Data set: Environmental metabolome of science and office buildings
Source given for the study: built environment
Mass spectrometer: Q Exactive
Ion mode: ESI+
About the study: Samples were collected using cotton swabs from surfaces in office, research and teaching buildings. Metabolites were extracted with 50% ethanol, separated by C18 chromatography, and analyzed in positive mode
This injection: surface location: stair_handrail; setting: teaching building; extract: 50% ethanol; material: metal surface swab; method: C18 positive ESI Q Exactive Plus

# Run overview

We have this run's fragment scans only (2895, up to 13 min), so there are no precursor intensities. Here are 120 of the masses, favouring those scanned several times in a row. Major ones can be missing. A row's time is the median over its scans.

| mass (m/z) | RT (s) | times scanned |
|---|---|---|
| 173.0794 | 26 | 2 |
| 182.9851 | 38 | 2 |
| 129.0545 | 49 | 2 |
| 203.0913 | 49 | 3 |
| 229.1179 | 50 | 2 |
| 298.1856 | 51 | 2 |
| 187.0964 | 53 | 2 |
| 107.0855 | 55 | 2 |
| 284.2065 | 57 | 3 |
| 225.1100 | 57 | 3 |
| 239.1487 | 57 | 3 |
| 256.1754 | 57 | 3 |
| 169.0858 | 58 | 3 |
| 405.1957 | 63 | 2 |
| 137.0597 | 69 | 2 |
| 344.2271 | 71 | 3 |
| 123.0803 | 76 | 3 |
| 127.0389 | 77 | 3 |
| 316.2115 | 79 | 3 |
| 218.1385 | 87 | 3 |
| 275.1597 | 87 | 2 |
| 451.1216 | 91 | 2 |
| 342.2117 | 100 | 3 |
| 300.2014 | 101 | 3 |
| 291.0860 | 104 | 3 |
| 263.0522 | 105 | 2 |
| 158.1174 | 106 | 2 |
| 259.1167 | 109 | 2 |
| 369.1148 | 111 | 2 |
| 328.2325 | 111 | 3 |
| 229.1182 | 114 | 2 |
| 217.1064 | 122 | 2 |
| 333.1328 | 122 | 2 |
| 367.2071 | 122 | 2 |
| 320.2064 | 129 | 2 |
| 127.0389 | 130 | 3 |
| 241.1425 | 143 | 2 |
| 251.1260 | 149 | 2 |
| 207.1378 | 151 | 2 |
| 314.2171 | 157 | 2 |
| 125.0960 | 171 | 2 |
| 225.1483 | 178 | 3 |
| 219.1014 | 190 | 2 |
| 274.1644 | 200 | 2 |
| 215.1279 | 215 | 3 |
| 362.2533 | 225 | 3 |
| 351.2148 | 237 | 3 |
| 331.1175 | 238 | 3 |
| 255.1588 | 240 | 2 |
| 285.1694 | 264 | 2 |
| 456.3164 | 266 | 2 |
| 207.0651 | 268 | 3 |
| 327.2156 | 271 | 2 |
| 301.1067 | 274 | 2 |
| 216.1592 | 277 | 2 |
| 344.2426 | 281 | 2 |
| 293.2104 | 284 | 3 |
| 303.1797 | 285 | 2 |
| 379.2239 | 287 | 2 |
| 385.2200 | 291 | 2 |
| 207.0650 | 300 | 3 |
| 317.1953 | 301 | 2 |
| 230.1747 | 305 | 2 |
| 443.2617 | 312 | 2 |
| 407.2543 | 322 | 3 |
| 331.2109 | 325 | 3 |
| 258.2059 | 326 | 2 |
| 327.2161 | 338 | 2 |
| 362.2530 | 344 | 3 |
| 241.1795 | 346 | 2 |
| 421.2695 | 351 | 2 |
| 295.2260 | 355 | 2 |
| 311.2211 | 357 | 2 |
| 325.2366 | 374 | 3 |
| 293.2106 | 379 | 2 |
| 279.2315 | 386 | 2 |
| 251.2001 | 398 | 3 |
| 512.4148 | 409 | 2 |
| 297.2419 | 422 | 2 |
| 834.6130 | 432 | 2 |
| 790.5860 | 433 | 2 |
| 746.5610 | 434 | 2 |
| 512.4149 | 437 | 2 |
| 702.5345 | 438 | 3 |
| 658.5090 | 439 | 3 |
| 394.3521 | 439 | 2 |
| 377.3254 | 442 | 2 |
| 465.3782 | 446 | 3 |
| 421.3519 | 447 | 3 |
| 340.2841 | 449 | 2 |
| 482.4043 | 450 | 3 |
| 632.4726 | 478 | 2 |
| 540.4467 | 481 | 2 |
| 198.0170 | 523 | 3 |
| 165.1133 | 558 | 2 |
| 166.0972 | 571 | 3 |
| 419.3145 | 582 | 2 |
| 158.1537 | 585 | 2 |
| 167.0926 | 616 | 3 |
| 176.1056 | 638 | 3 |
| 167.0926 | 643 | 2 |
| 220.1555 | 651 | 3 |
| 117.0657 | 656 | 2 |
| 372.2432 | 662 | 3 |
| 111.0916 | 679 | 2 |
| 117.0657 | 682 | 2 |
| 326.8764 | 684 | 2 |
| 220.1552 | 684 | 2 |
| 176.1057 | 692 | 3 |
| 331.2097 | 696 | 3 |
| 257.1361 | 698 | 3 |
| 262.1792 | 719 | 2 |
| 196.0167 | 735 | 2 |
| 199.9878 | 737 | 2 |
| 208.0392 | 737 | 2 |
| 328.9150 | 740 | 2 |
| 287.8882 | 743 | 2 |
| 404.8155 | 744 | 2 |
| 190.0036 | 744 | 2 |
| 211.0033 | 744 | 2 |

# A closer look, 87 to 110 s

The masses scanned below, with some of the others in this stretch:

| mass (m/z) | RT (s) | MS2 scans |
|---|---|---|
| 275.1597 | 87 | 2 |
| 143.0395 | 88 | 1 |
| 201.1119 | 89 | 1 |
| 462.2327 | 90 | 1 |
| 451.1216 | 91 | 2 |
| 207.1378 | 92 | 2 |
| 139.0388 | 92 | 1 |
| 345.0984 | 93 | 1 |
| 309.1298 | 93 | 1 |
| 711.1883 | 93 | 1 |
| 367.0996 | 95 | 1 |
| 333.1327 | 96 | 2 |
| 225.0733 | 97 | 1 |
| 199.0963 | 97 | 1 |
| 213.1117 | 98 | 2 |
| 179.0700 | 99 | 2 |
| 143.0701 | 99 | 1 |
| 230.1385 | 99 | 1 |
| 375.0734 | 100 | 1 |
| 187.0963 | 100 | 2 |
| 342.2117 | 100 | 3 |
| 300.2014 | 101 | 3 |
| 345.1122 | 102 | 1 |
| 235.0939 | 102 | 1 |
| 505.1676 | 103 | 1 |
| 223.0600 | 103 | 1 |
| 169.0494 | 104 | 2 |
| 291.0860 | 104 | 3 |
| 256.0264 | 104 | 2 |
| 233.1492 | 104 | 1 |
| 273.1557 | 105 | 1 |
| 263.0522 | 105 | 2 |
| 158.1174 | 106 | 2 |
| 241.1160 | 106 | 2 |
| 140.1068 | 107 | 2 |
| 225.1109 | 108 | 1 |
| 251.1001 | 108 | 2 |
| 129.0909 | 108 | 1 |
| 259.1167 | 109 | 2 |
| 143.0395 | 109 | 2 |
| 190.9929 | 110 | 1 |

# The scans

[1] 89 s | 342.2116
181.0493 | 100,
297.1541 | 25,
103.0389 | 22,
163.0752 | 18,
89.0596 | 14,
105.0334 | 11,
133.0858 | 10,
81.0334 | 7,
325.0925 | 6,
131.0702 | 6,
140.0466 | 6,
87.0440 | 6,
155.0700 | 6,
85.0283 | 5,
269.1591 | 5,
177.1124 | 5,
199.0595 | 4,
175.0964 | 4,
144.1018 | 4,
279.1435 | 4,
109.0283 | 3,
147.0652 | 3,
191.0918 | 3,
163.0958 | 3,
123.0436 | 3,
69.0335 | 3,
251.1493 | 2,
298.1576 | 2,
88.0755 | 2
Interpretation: Ion formula probably C14H32NO8+. Confidence 0.67.
Assigned peaks:
81.0334: C5H5O+
85.0283: C4H5O2+
87.0440: C4H7O2+
89.0596: C4H9O2+
103.0389: C4H7O3+
105.0334: C7H5O+
131.0702: C6H11O3+
133.0858: C6H13O3+
155.0700: C8H11O3+
163.0752: C10H11O2+
175.0964: C8H15O4+
177.1124: C8H17O4+
181.0493: C9H9O4+
269.1591: C11H25O7+
297.1541: C12H25O8+

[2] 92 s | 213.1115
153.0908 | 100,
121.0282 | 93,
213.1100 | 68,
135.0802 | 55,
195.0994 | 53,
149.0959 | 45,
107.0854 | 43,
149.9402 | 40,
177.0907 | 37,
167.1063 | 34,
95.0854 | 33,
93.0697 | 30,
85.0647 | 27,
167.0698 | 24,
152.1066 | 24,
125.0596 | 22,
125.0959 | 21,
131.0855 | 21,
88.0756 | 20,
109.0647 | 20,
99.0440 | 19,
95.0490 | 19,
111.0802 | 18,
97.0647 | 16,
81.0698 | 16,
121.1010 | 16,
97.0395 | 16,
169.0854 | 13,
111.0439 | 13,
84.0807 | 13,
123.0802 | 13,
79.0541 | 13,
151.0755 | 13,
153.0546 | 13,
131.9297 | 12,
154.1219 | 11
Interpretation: Neutral losses: 2 H2O to 177.0907, CH2O2 to 167.1063, C2H4O2 to 153.0908, CH2O2 + H2O to 149.0959. Fragments with one fitting formula: 153.0546 C8H9O3+, 152.1066 C9H14NO+, 151.0755 C9H11O2+, 149.0959 C10H13O+, 135.0802 C9H11O+, 125.0959 C8H13O+, 125.0596 C7H9O2+, 123.0802 C8H11O+, 121.1010 C9H13+, 111.0802 C7H11O+, 111.0439 C6H7O2+, 109.0647 C7H9O+, 107.0854 C8H11+, 99.0440 C5H7O2+, 97.0647 C6H9O+, 95.0854 C7H11+, 95.0490 C6H7O+, 93.0697 C7H9+, 88.0756 C4H10NO+, 85.0647 C5H9O+, 84.0807 C5H10N+, 81.0698 C6H9+, 79.0541 C6H7+.

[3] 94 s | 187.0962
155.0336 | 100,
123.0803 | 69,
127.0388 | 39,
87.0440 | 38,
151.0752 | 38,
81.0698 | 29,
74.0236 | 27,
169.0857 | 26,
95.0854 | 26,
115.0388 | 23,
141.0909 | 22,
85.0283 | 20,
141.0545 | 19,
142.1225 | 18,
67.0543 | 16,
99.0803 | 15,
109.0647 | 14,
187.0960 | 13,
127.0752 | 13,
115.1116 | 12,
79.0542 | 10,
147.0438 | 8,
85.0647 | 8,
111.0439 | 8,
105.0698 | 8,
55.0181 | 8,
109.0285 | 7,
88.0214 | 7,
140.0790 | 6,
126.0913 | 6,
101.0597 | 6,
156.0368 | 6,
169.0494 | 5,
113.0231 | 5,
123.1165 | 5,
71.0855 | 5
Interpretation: Ion C9H15O4+, likely [M+H]+ of C9H14O4; structure open. Confidence 0.90.
Assigned peaks:
55.0181: C3H3O+
67.0543: C5H7+
71.0855: C5H11+
79.0542: C6H7+
81.0698: C6H9+
85.0283: C4H5O2+
85.0647: C5H9O+
87.0440: C4H7O2+
95.0854: C7H11+
99.0803: C6H11O+
101.0597: C5H9O2+
105.0698: C8H9+
109.0285: C6H5O2+
109.0647: C7H9O+
111.0439: C6H7O2+
113.0231: C5H5O3+
115.0388: C5H7O3+
115.1116: C7H15O+
123.0803: C8H11O+
127.0388: C6H7O3+
127.0752: C7H11O2+
141.0545: C7H9O3+
141.0909: C8H13O2+
151.0752: C9H11O2+
169.0857: C9H13O3+
187.0960: C9H15O4+ (precursor)

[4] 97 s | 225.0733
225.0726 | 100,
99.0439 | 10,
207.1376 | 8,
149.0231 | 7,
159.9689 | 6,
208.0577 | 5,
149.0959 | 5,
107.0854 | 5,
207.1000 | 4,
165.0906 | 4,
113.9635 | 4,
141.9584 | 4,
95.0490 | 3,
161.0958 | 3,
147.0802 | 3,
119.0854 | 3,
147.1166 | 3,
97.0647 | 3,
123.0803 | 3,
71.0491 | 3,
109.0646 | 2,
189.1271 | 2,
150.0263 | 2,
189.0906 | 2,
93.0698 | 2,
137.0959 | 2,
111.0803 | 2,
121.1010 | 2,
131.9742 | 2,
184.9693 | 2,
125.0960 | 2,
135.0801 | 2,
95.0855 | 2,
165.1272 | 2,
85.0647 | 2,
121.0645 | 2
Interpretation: Composition C9H14NaO5+; not identified further. Another ion of the same compound would help confirm this.

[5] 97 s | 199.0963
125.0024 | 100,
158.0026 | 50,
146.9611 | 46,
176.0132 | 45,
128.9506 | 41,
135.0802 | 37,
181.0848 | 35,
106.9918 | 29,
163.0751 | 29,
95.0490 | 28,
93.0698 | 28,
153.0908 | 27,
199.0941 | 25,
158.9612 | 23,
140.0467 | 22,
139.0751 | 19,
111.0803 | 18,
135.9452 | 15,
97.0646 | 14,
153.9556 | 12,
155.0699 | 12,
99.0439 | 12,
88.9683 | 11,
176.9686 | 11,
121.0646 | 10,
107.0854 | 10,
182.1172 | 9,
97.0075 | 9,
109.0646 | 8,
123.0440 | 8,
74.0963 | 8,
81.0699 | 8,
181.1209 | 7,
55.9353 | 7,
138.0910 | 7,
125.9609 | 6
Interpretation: Ion C10H15O4+, likely [M+H]+ of C10H14O4; structure open. Some main peaks are unassigned, so the spectrum may be mixed.

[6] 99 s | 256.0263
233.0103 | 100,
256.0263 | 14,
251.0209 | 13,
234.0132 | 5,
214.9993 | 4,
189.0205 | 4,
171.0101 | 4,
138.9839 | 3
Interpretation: Probably not a sample metabolite as such: iron adduct ion, FeC9H14NO4+. Confidence 0.76.

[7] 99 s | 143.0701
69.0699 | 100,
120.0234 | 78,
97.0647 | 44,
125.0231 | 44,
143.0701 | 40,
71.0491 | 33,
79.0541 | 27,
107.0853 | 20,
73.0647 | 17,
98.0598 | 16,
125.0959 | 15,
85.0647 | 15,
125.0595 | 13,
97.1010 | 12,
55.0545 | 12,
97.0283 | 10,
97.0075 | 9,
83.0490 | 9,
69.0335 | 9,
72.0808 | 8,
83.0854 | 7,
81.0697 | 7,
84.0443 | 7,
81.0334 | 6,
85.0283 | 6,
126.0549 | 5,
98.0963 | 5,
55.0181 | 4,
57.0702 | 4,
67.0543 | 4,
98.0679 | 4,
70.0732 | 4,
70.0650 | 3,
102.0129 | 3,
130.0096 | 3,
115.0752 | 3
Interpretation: Composition C7H11O3+; not identified further. Confidence 0.99.
Assigned peaks:
55.0181: C3H3O+
55.0545: C4H7+
69.0335: C4H5O+
69.0699: C5H9+
71.0491: C4H7O+
73.0647: C4H9O+
79.0541: C6H7+
81.0334: C5H5O+
81.0697: C6H9+
83.0490: C5H7O+
85.0283: C4H5O2+
85.0647: C5H9O+
97.0283: C5H5O2+
97.0647: C6H9O+
125.0595: C7H9O2+
143.0701: C7H11O3+ (precursor)

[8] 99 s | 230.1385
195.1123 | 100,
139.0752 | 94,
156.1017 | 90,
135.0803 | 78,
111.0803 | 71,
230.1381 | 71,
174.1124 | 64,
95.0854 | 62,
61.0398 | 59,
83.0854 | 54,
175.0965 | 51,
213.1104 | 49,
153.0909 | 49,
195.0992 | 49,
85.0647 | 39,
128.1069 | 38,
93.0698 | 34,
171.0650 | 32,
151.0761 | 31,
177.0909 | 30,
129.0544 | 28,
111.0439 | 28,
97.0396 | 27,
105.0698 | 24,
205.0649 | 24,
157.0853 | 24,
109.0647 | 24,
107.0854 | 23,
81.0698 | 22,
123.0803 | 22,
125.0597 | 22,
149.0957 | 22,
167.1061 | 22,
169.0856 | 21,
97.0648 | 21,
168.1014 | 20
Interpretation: Composition C11H20NO4+; not identified further. Confidence 1.00.
Assigned peaks:
81.0698: C6H9+
83.0854: C6H11+
85.0647: C5H9O+
93.0698: C7H9+
95.0854: C7H11+
97.0648: C6H9O+
105.0698: C8H9+
107.0854: C8H11+
109.0647: C7H9O+
111.0439: C6H7O2+
111.0803: C7H11O+
123.0803: C8H11O+
125.0597: C7H9O2+
129.0544: C6H9O3+
135.0803: C9H11O+
139.0752: C8H11O2+
149.0957: C10H13O+
151.0761: C9H11O2+
153.0909: C9H13O2+
156.1017: C8H14NO2+
157.0853: C8H13O3+
167.1061: C10H15O2+
168.1014: C9H14NO2+
169.0856: C9H13O3+
171.0650: C8H11O4+
174.1124: C8H16NO3+
175.0965: C8H15O4+
177.0909: C11H13O2+
230.1381: C11H20NO4+ (precursor)

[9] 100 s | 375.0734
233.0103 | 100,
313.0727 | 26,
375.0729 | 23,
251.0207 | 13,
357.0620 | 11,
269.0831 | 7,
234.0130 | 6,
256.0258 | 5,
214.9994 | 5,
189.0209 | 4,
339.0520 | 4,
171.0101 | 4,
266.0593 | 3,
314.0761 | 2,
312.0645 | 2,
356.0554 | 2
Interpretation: Ranked ion formulas (unconfirmed): C13H22NaO7P2+ 0.42. Neutral losses: H2O to 357.0620.

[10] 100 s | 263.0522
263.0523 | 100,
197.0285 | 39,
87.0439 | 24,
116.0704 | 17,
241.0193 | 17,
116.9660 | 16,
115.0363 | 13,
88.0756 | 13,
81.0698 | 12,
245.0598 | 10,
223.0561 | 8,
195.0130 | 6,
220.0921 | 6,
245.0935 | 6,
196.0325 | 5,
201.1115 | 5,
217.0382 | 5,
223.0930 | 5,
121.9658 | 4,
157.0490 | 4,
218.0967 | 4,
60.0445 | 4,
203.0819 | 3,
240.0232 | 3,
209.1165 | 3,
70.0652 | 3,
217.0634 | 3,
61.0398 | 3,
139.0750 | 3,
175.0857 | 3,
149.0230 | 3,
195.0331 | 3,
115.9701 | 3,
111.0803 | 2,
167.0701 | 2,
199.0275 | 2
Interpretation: Fragments with one fitting formula: 116.0704 C5H10NO2+, 111.0803 C7H11O+, 88.0756 C4H10NO+, 87.0439 C4H7O2+, 81.0698 C6H9+, 70.0652 C4H8N+, 60.0445 C2H6NO+.

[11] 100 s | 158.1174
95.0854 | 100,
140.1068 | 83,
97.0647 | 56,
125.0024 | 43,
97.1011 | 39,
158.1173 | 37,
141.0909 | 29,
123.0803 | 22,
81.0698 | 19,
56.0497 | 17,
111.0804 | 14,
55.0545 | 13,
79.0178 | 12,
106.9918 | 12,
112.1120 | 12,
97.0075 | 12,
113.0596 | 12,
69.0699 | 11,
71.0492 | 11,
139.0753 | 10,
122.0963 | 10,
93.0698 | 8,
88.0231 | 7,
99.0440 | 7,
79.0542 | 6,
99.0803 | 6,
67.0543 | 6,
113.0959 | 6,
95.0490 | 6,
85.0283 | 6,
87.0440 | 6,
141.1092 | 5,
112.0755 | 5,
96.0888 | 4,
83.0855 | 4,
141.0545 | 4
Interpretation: Composition C8H16NO2+; not identified further. Confidence 0.99.
Assigned peaks:
55.0545: C4H7+
56.0497: C3H6N+
67.0543: C5H7+
69.0699: C5H9+
71.0492: C4H7O+
79.0178: C5H3O+
79.0542: C6H7+
81.0698: C6H9+
83.0855: C6H11+
85.0283: C4H5O2+
87.0440: C4H7O2+
93.0698: C7H9+
95.0490: C6H7O+
95.0854: C7H11+
97.0647: C6H9O+
97.1011: C7H13+
99.0440: C5H7O2+
99.0803: C6H11O+
111.0804: C7H11O+
112.0755: C6H10NO+
112.1120: C7H14N+
113.0596: C6H9O2+
113.0959: C7H13O+
122.0963: C8H12N+
123.0803: C8H11O+
140.1068: C8H14NO+
141.0909: C8H13O2+
158.1173: C8H16NO2+ (precursor)

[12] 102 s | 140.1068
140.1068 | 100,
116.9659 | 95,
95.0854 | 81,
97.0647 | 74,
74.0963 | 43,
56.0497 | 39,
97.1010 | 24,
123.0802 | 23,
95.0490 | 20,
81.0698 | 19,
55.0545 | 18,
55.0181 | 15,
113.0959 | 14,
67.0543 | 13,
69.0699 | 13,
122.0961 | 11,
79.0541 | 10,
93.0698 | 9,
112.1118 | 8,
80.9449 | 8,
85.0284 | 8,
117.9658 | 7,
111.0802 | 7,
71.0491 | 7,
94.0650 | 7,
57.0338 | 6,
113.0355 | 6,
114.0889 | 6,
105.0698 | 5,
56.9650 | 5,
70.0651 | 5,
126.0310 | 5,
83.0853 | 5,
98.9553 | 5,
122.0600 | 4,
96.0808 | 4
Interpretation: Composition C8H14NO+; not identified further. Confidence 0.93.
Assigned peaks:
55.0181: C3H3O+
55.0545: C4H7+
56.0497: C3H6N+
57.0338: C3H5O+
67.0543: C5H7+
69.0699: C5H9+
70.0651: C4H8N+
71.0491: C4H7O+
74.0963: C4H12N+
79.0541: C6H7+
81.0698: C6H9+
83.0853: C6H11+
93.0698: C7H9+
94.0650: C6H8N+
95.0490: C6H7O+
95.0854: C7H11+
96.0808: C6H10N+
97.0647: C6H9O+
97.1010: C7H13+
105.0698: C8H9+
111.0802: C7H11O+
112.1118: C7H14N+
113.0959: C7H13O+
122.0961: C8H12N+
123.0802: C8H11O+
140.1068: C8H14NO+ (precursor)

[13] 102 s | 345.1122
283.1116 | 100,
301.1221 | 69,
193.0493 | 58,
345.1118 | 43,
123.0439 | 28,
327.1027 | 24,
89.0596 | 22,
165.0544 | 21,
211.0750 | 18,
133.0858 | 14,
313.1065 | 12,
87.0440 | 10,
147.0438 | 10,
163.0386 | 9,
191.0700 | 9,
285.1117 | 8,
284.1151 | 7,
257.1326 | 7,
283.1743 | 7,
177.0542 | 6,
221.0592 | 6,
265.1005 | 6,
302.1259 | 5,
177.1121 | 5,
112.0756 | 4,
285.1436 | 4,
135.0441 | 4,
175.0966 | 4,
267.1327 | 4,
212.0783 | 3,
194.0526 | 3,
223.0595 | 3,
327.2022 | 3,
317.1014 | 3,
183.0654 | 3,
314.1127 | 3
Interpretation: Neutral losses: H2O to 327.1027, CO2 to 301.1221. Fragments with one fitting formula: 133.0858 C6H13O3+, 123.0439 C7H7O2+, 89.0596 C4H9O2+, 87.0440 C4H7O2+.

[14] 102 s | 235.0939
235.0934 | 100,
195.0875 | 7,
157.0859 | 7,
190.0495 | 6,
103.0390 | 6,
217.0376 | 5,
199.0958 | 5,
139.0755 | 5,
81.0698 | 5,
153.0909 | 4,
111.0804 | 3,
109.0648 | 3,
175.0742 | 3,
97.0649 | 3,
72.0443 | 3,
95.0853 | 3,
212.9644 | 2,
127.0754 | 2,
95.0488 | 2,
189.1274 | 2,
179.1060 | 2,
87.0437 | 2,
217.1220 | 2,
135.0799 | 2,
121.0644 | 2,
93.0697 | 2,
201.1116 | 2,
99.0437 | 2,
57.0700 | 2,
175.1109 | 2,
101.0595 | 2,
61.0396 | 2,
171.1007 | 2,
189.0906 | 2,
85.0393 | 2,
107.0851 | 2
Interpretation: Ion C11H16NaO4+, likely [M+Na]+ of C11H16O4; structure open. A better scan would help confirm this. Confidence 0.72.
Assigned peaks:
57.0700: C4H9+
81.0698: C6H9+
87.0437: C4H7O2+
93.0697: C7H9+
95.0488: C6H7O+
95.0853: C7H11+
97.0649: C6H9O+
99.0437: C5H7O2+
101.0595: C5H9O2+
103.0390: C4H7O3+
107.0851: C8H11+
109.0648: C7H9O+
111.0804: C7H11O+
121.0644: C8H9O+
127.0754: C7H11O2+
135.0799: C9H11O+
139.0755: C8H11O2+
153.0909: C9H13O2+
157.0859: C8H13O3+
171.1007: C9H15O3+
175.0742: C11H11O2+
199.0958: C10H15O4+
235.0934: C11H16NaO4+ (precursor)

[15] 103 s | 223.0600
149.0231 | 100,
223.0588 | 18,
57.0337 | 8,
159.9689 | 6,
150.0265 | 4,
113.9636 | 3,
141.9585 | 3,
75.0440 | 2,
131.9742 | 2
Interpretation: Ion formula probably C11H11O5+. Confidence 0.65.
Assigned peaks:
57.0337: C3H5O+
149.0231: C8H5O3+
223.0588: C11H11O5+ (precursor)

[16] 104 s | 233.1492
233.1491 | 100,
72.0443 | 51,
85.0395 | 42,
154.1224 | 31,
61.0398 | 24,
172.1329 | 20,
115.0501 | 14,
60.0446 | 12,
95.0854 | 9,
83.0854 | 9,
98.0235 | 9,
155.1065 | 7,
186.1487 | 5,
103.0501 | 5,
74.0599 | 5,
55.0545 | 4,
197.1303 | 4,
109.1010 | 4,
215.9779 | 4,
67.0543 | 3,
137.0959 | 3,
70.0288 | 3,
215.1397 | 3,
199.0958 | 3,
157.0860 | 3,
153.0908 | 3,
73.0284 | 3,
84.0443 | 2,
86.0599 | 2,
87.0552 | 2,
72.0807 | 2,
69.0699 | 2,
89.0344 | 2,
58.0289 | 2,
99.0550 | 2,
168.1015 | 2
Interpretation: Composition C10H21N2O4+; not identified further. Confidence 0.99.
Assigned peaks:
55.0545: C4H7+
58.0289: C2H4NO+
60.0446: C2H6NO+
67.0543: C5H7+
69.0699: C5H9+
70.0288: C3H4NO+
72.0443: C3H6NO+
72.0807: C4H10N+
73.0284: C3H5O2+
74.0599: C3H8NO+
83.0854: C6H11+
84.0443: C4H6NO+
85.0395: C3H5N2O+
86.0599: C4H8NO+
87.0552: C3H7N2O+
89.0344: C2H5N2O2+
95.0854: C7H11+
98.0235: C4H4NO2+
99.0550: C4H7N2O+
103.0501: C3H7N2O2+
109.1010: C8H13+
115.0501: C4H7N2O2+
137.0959: C9H13O+
153.0908: C9H13O2+
154.1224: C9H16NO+
155.1065: C9H15O2+
157.0860: C8H13O3+
172.1329: C9H18NO2+
215.1397: C10H19N2O3+
233.1491: C10H21N2O4+ (precursor)

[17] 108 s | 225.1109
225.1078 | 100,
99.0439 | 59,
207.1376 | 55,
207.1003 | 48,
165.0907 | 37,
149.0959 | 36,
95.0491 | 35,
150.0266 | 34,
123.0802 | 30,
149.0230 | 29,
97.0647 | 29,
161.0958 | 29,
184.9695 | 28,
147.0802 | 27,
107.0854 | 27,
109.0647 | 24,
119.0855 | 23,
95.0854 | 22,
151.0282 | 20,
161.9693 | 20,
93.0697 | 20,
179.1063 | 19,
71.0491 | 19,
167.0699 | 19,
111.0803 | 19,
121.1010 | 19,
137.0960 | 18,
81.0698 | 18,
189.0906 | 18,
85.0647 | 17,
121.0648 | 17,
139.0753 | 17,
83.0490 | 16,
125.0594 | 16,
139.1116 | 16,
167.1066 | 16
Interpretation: Neutral losses: H2O to 207.1003, C2H4O2 to 165.0907, CH2O2 + H2O to 161.0958, C5H8O4 to 93.0697. Fragments with one fitting formula: 167.1066 C10H15O2+, 149.0959 C10H13O+, 139.1116 C9H15O+, 139.0753 C8H11O2+, 137.0960 C9H13O+, 125.0594 C7H9O2+, 123.0802 C8H11O+, 121.1010 C9H13+, 121.0648 C8H9O+, 119.0855 C9H11+, 111.0803 C7H11O+, 109.0647 C7H9O+, 107.0854 C8H11+, 99.0439 C5H7O2+, 97.0647 C6H9O+, 95.0854 C7H11+, 95.0491 C6H7O+, 93.0697 C7H9+, 85.0647 C5H9O+, 83.0490 C5H7O+, 81.0698 C6H9+, 71.0491 C4H7O+.

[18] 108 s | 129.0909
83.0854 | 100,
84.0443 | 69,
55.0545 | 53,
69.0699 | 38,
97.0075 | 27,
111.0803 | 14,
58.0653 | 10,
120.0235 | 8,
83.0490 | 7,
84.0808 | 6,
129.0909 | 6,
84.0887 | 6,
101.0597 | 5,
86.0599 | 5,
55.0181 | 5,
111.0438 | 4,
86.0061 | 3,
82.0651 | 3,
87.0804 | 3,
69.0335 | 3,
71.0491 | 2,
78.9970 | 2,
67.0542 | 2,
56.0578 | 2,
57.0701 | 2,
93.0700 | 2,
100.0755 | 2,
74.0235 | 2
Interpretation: Ion C7H13O2+, likely [M+H]+ of C7H12O2; structure open. Confidence 0.95.
Assigned peaks:
55.0181: C3H3O+
55.0545: C4H7+
69.0699: C5H9+
83.0490: C5H7O+
83.0854: C6H11+
101.0597: C5H9O2+
111.0803: C7H11O+
129.0909: C7H13O2+ (precursor)

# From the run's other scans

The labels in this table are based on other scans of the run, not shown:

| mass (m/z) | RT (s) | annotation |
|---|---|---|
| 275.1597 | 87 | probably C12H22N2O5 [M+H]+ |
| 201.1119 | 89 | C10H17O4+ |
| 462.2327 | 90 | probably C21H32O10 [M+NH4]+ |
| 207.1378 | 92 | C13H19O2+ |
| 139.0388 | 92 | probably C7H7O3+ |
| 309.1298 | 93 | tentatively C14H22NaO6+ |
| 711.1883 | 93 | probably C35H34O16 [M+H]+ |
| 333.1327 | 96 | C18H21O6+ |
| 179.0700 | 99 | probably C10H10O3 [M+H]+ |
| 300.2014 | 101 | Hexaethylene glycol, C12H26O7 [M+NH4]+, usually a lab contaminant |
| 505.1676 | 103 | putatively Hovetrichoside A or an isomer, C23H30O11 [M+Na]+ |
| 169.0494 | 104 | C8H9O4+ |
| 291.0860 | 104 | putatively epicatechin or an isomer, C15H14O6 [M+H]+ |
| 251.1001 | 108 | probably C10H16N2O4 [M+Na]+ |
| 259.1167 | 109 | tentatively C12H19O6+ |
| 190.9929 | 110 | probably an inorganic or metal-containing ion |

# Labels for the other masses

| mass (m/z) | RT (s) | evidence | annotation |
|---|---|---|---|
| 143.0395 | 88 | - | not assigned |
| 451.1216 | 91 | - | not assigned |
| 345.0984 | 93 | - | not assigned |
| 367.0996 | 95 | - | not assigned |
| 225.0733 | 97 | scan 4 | probably C9H14NaO5+ |
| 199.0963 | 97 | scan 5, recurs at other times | probably C10H14O4 [M+H]+ (the spectrum may be mixed) (perhaps background, or a peak's tail) |
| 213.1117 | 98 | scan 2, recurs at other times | not assigned (perhaps background, or a peak's tail) |
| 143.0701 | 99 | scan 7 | C7H11O3+ |
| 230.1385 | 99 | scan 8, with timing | probably [M+NH4]+ of the molecule that gives 235.0939 (C11H16O4) |
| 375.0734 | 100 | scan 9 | not assigned |
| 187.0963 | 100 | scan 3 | probably C9H14O4 [M+H]+ |
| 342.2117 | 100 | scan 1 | tentatively C14H32NO8+ |
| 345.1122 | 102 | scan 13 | not assigned |
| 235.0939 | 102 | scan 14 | probably C11H16O4 [M+Na]+ |
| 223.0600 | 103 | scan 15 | tentatively C11H11O5+ |
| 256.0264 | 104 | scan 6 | probably an iron adduct ion |
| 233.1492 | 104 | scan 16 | C10H21N2O4+ |
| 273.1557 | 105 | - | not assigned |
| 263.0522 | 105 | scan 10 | not assigned |
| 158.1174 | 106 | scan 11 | C8H16NO2+ |
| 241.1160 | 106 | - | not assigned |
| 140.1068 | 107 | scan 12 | C8H14NO+ |
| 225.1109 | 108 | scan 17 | not assigned |
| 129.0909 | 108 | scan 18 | probably C7H12O2 [M+H]+ |
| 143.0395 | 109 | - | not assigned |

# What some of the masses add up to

- At 102 s, 2 masses probably come from one molecule, C11H16O4: 235.0939 [M+Na]+ and 230.1385 [M+NH4]+.